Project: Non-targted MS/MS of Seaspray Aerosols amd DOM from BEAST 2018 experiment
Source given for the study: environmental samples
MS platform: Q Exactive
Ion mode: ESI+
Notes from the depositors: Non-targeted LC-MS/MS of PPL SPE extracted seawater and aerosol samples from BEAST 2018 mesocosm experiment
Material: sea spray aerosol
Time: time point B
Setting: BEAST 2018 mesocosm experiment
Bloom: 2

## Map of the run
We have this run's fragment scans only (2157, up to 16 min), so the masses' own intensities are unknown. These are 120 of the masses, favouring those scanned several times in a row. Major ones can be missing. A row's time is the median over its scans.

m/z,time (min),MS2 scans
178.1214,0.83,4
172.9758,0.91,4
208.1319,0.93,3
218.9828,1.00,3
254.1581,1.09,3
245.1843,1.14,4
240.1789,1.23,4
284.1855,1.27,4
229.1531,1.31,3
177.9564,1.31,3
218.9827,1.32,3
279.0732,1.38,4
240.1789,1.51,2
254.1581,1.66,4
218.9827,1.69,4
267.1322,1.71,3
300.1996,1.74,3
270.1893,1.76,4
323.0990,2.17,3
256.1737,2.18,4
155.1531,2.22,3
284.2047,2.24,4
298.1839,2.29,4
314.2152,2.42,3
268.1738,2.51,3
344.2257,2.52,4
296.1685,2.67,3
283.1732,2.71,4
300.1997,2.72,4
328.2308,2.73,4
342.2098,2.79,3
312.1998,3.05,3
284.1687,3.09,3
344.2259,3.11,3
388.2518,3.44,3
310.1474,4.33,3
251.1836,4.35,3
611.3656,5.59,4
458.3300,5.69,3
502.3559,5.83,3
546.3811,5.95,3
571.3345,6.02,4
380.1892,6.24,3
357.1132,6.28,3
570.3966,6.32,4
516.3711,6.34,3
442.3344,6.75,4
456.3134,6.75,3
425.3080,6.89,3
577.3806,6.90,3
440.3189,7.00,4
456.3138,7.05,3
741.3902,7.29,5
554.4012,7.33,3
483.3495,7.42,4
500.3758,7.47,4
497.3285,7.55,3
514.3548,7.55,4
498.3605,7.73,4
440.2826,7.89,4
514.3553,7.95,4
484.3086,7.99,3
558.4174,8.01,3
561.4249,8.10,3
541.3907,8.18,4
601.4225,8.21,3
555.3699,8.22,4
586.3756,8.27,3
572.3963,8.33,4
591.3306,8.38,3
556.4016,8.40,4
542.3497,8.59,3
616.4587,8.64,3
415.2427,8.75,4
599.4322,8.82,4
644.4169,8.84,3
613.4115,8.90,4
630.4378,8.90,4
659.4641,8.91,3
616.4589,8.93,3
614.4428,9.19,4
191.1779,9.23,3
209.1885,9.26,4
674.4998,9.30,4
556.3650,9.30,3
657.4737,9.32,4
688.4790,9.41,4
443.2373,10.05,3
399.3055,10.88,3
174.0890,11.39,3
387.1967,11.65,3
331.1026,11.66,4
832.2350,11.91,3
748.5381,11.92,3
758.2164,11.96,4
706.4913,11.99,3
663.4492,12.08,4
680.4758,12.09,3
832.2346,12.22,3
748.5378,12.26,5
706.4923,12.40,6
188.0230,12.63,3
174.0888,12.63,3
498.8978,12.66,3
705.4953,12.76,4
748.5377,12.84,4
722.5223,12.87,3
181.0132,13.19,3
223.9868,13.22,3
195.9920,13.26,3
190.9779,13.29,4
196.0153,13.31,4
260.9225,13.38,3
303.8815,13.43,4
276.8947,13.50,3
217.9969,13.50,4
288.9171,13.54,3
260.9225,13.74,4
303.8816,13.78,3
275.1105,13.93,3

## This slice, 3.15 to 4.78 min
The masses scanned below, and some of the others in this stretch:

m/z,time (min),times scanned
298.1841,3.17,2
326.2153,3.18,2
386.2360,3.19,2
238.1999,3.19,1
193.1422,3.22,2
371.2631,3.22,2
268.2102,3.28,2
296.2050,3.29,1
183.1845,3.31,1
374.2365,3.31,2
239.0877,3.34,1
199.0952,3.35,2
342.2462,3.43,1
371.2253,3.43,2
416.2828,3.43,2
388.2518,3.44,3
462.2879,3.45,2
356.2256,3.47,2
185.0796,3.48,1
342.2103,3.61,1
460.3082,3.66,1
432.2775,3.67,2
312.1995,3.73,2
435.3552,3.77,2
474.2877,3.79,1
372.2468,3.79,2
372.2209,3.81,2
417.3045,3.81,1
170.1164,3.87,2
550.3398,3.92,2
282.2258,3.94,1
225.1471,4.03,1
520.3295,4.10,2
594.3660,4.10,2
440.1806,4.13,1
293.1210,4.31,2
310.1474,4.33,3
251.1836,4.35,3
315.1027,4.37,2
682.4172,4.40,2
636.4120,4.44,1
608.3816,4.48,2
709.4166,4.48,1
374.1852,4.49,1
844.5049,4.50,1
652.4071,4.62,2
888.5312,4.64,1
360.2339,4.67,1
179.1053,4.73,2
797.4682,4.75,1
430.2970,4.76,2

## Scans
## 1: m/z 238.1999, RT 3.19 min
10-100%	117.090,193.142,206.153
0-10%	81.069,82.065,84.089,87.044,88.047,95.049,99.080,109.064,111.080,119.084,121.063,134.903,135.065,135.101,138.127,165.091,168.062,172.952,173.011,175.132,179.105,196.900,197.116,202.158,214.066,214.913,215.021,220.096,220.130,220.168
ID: Mass differences fit C2H7N to 193.142. Assigned product ions: 193.142 C9H21O4+, 175.132 C9H19O3+, 117.090 C6H13O2+. Tentative composition C11H28NO4+. Class: Organooxygen compounds.
Chance of each structure for C11H24O4 [M+NH4]+: 1-[1-(1-ethoxypropan-2-yloxy)propan-2-yloxy]propan-2-ol, CCOCC(C)OCC(C)OCC(C)O (0.12); 3-[3-(3-ethoxypropoxy)propoxy]propan-1-ol, CCOCCCOCCCOCCCO (0.05); none of these (0.83)

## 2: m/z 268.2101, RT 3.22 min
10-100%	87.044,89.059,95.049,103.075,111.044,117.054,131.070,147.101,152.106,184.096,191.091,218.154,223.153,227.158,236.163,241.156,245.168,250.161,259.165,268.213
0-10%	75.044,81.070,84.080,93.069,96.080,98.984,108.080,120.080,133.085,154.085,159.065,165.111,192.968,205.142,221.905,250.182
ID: Mass differences fit C2H7N to 223.153. Ion C12H30NO5+, likely [M+NH4]+ of C12H26O5; structure open. A better scan would help confirm this.

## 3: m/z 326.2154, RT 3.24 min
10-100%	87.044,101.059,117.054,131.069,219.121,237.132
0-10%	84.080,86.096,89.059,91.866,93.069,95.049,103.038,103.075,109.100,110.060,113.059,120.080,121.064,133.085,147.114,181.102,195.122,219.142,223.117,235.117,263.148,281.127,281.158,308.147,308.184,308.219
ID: Fragments: 237.132 C10H21O6+, 87.044 C4H7O2+. Ion C14H32NO7+, likely [M+NH4]+ of C14H28O7; structure open.

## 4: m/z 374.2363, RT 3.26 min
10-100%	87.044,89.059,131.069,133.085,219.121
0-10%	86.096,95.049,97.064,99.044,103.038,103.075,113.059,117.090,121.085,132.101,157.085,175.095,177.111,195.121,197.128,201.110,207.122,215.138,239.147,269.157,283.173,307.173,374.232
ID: Tentative composition C15H36NO9+.
Chance of each structure for C15H32O9 [M+NH4]+: COC(O)COCCOCCOCCOCCOCCOCCO (0.41); none of these (0.59)

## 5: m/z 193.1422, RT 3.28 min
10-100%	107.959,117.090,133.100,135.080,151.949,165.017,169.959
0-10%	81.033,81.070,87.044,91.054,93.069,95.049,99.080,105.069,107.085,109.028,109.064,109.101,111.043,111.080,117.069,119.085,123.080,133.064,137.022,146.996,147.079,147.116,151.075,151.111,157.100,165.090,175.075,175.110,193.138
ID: Ion C9H21O4+, likely [M+H]+ of C9H20O4; structure open. Much of the strong signal is not assigned to this ion.

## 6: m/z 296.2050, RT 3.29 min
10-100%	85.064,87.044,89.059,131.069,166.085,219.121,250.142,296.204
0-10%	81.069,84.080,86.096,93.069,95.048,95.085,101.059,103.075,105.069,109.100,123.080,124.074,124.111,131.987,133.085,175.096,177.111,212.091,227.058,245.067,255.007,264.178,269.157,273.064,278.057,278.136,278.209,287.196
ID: Mass differences fit CH4O to 264.178. Tentative composition C13H30NO6+. Another ion of the same compound would help confirm this.

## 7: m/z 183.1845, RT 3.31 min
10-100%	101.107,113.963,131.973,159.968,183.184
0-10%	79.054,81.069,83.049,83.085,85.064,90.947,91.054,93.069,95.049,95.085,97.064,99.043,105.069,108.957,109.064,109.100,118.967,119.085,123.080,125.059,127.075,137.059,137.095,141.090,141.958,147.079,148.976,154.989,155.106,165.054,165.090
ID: Assigned product ions: 101.107 C5H13N2+, 95.085 C7H11+, 93.069 C7H9+. Ion C11H23N2+, likely [M+H]+ of C11H22N2; structure open.

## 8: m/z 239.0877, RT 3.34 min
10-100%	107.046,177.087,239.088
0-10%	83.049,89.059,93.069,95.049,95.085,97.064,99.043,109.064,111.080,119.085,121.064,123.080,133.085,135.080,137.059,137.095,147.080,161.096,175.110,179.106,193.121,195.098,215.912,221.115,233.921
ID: Mass differences fit C5H8O4 to 107.046. Ion C10H16NaO5+, likely [M+Na]+ of C10H16O5; structure open.

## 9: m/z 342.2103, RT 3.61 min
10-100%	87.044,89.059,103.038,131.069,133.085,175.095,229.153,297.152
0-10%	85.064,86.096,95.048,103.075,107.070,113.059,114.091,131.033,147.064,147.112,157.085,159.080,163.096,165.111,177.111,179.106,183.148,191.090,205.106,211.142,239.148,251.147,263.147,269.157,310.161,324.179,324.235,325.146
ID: Mass differences fit C2H7N to 297.152. Assigned product ions: 175.095 C8H15O4+, 133.085 C6H13O3+, 131.069 C6H11O3+, 103.038 C4H7O3+, 89.059 C4H9O2+, 87.044 C4H7O2+. Ion C14H32NO8+, likely [M+NH4]+ of C14H28O8; structure open.
Chance of each structure for C14H28O8 [M+NH4]+: CCOC(=O)COCCOCCOCCOCCOCCO (0.06); formylmethyl hexaethylene glycol, O=CCOCCOCCOCCOCCOCCOCCO (0.06); none of these (0.88)

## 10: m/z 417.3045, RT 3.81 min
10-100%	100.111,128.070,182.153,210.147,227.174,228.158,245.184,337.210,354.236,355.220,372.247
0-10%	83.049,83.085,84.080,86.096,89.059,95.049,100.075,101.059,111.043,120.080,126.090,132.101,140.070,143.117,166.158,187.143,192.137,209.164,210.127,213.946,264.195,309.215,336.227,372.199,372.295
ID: Mass differences fit C2H7N to 372.247. Low-mass fragments fit 128.070 C6H10NO2+, 111.043 C6H7O2+, 100.111 C6H14N+, 86.096 C5H12N+. Candidate ion formulas, none certain: C20H41N4O5+, score 0.30.

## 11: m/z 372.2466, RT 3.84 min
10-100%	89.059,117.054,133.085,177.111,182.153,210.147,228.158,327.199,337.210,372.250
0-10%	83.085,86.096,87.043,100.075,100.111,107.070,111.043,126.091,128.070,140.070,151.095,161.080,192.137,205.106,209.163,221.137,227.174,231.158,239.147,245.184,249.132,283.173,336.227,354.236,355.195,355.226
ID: Mass differences fit H2O + NH3 to 337.210. Fragments: 337.210 C18H29N2O4+, 210.147 C12H20NO2+. Ion C18H34N3O5+, likely [M+H]+ of C18H33N3O5; structure open.
Chance of each structure for C18H33N3O5 [M+H]+: NC(=O)CCCCC(=O)NCCCCCCNC(=O)CCCCC(=O)O (in silico) (0.12); none of these (0.88)

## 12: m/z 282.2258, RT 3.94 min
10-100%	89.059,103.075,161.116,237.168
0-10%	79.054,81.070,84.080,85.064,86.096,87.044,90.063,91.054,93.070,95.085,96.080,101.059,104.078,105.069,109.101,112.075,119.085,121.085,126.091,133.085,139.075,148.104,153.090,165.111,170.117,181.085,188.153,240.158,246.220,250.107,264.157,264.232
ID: Mass differences fit C2H7N to 237.168.

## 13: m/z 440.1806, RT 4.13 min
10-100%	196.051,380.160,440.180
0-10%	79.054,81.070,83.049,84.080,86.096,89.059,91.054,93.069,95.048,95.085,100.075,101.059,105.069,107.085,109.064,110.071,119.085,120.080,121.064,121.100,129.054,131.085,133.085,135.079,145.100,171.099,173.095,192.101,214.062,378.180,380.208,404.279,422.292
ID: Mass differences fit C2H4O2 to 380.160. Fragments: 380.160 C20H27ClNO4+, 214.062 C10H13ClNO2+, 196.051 C10H11ClNO+. Tentative composition C22H31ClNO6+.

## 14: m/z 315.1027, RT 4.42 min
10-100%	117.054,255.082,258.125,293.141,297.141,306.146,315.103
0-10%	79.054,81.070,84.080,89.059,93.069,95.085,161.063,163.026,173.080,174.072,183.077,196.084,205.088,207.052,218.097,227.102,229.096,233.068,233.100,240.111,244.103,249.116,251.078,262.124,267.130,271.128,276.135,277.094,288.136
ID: Mass differences fit C2H4O2 to 255.082. Ion C12H20NaO8+, likely [M+Na]+ of C12H20O8; structure open.

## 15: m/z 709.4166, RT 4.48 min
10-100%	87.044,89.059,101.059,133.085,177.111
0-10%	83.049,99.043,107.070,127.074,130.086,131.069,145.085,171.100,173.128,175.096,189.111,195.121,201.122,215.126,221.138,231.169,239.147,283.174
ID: Tentative composition C31H65O17+. Another ion of the same compound would help confirm this.

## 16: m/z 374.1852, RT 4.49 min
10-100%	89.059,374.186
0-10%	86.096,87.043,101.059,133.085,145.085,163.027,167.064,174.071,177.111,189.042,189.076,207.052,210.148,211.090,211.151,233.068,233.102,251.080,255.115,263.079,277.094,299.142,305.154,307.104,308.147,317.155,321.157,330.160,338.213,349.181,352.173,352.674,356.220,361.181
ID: Low-mass fragments fit 145.085 C7H13O3+, 133.085 C6H13O3+, 101.059 C5H9O2+, 89.059 C4H9O2+, 87.043 C4H7O2+. Often a marker: 133.085 (polyethylene glycol unit), 89.059 (polyethylene glycol unit); isomers are possible.

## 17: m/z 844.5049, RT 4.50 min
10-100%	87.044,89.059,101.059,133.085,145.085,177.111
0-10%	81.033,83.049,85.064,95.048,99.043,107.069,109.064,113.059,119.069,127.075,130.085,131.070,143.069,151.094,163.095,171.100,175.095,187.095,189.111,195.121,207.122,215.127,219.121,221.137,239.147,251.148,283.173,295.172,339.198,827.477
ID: Tentative composition C36H78NO20+.

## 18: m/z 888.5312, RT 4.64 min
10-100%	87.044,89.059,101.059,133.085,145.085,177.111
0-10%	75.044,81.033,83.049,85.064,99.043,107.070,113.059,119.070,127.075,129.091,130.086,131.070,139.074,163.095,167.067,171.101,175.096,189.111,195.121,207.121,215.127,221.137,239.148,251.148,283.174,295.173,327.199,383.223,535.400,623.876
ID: Low-mass fragments fit 145.085 C7H13O3+, 133.085 C6H13O3+, 101.059 C5H9O2+, 89.059 C4H9O2+, 87.044 C4H7O2+. Often a marker: 133.085 (polyethylene glycol unit), 89.059 (polyethylene glycol unit); isomers are possible.

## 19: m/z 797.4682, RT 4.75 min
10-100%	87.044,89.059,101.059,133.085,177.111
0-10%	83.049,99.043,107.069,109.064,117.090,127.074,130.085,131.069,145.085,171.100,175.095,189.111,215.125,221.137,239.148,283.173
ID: Assigned product ions: 177.111 C8H17O4+, 133.085 C6H13O3+, 89.059 C4H9O2+. Tentative composition C35H73O19+.

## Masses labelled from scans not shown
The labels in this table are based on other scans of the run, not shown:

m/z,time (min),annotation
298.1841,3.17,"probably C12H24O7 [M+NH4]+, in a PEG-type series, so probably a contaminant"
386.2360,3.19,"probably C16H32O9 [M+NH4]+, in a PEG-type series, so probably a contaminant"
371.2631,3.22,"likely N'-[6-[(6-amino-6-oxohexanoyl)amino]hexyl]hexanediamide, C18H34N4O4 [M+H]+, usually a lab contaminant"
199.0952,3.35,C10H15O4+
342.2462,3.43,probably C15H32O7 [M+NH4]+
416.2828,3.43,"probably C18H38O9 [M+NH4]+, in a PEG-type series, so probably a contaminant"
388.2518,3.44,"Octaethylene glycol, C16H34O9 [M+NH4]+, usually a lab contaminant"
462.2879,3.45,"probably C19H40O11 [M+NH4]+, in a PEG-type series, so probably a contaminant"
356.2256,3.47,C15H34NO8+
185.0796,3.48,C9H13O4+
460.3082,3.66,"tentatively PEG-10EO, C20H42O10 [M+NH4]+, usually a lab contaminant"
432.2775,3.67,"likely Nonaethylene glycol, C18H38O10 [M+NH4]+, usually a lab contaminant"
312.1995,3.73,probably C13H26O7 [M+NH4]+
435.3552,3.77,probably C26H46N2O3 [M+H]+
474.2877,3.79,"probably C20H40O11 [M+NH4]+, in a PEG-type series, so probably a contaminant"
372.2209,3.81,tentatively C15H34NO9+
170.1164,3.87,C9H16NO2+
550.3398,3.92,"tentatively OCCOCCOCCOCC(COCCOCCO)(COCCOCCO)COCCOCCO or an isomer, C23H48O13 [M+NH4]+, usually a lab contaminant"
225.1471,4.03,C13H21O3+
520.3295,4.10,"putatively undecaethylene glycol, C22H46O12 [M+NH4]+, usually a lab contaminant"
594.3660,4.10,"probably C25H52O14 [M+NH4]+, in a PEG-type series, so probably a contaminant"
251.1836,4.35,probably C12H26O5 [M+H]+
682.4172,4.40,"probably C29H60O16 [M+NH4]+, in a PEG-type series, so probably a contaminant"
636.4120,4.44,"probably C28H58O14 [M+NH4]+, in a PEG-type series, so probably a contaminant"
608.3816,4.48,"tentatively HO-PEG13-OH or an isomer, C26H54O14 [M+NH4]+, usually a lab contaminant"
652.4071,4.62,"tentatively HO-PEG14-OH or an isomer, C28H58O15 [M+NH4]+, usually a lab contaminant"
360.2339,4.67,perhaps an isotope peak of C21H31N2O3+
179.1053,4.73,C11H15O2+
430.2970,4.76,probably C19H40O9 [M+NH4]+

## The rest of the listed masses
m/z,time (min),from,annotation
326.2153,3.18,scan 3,probably C14H28O7 [M+NH4]+
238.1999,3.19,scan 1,tentatively C11H28NO4+
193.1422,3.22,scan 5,probably C9H20O4 [M+H]+ (the spectrum may be mixed)
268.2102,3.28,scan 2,probably C12H26O5 [M+NH4]+
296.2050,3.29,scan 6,tentatively C13H30NO6+
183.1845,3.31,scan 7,probably C11H22N2 [M+H]+
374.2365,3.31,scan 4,"tentatively C15H36NO9+, in a PEG-type series, so probably a contaminant"
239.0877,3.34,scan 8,probably C10H16O5 [M+Na]+
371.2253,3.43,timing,"probably [M+H]+ of the molecule that gives 388.2518 (Octaethylene glycol), usually a lab contaminant"
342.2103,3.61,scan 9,"probably C14H28O8 [M+NH4]+, in a PEG-type series, so probably a contaminant"
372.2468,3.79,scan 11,probably C18H33N3O5 [M+H]+
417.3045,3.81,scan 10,unlabelled
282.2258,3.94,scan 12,unlabelled
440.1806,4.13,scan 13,tentatively C22H31ClNO6+
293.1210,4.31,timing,probably [M+H]+ of the molecule that gives 315.1027 (C12H20O8)
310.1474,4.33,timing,probably [M+NH4]+ of the molecule that gives 315.1027 (C12H20O8)
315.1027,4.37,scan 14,probably C12H20O8 [M+Na]+
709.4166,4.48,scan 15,tentatively C31H65O17+
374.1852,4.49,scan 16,unlabelled
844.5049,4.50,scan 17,tentatively C36H78NO20+
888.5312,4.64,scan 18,unlabelled
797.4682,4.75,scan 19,tentatively C35H73O19+

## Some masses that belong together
- At 3.44 min, 2 masses probably come from one molecule, Octaethylene glycol (C16H34O9), usually a lab contaminant: 388.2518 [M+NH4]+ and 371.2253 [M+H]+.
- At 4.37 min, 3 masses probably come from one molecule, C12H20O8: 315.1027 [M+Na]+, 293.1210 [M+H]+ and 310.1474 [M+NH4]+.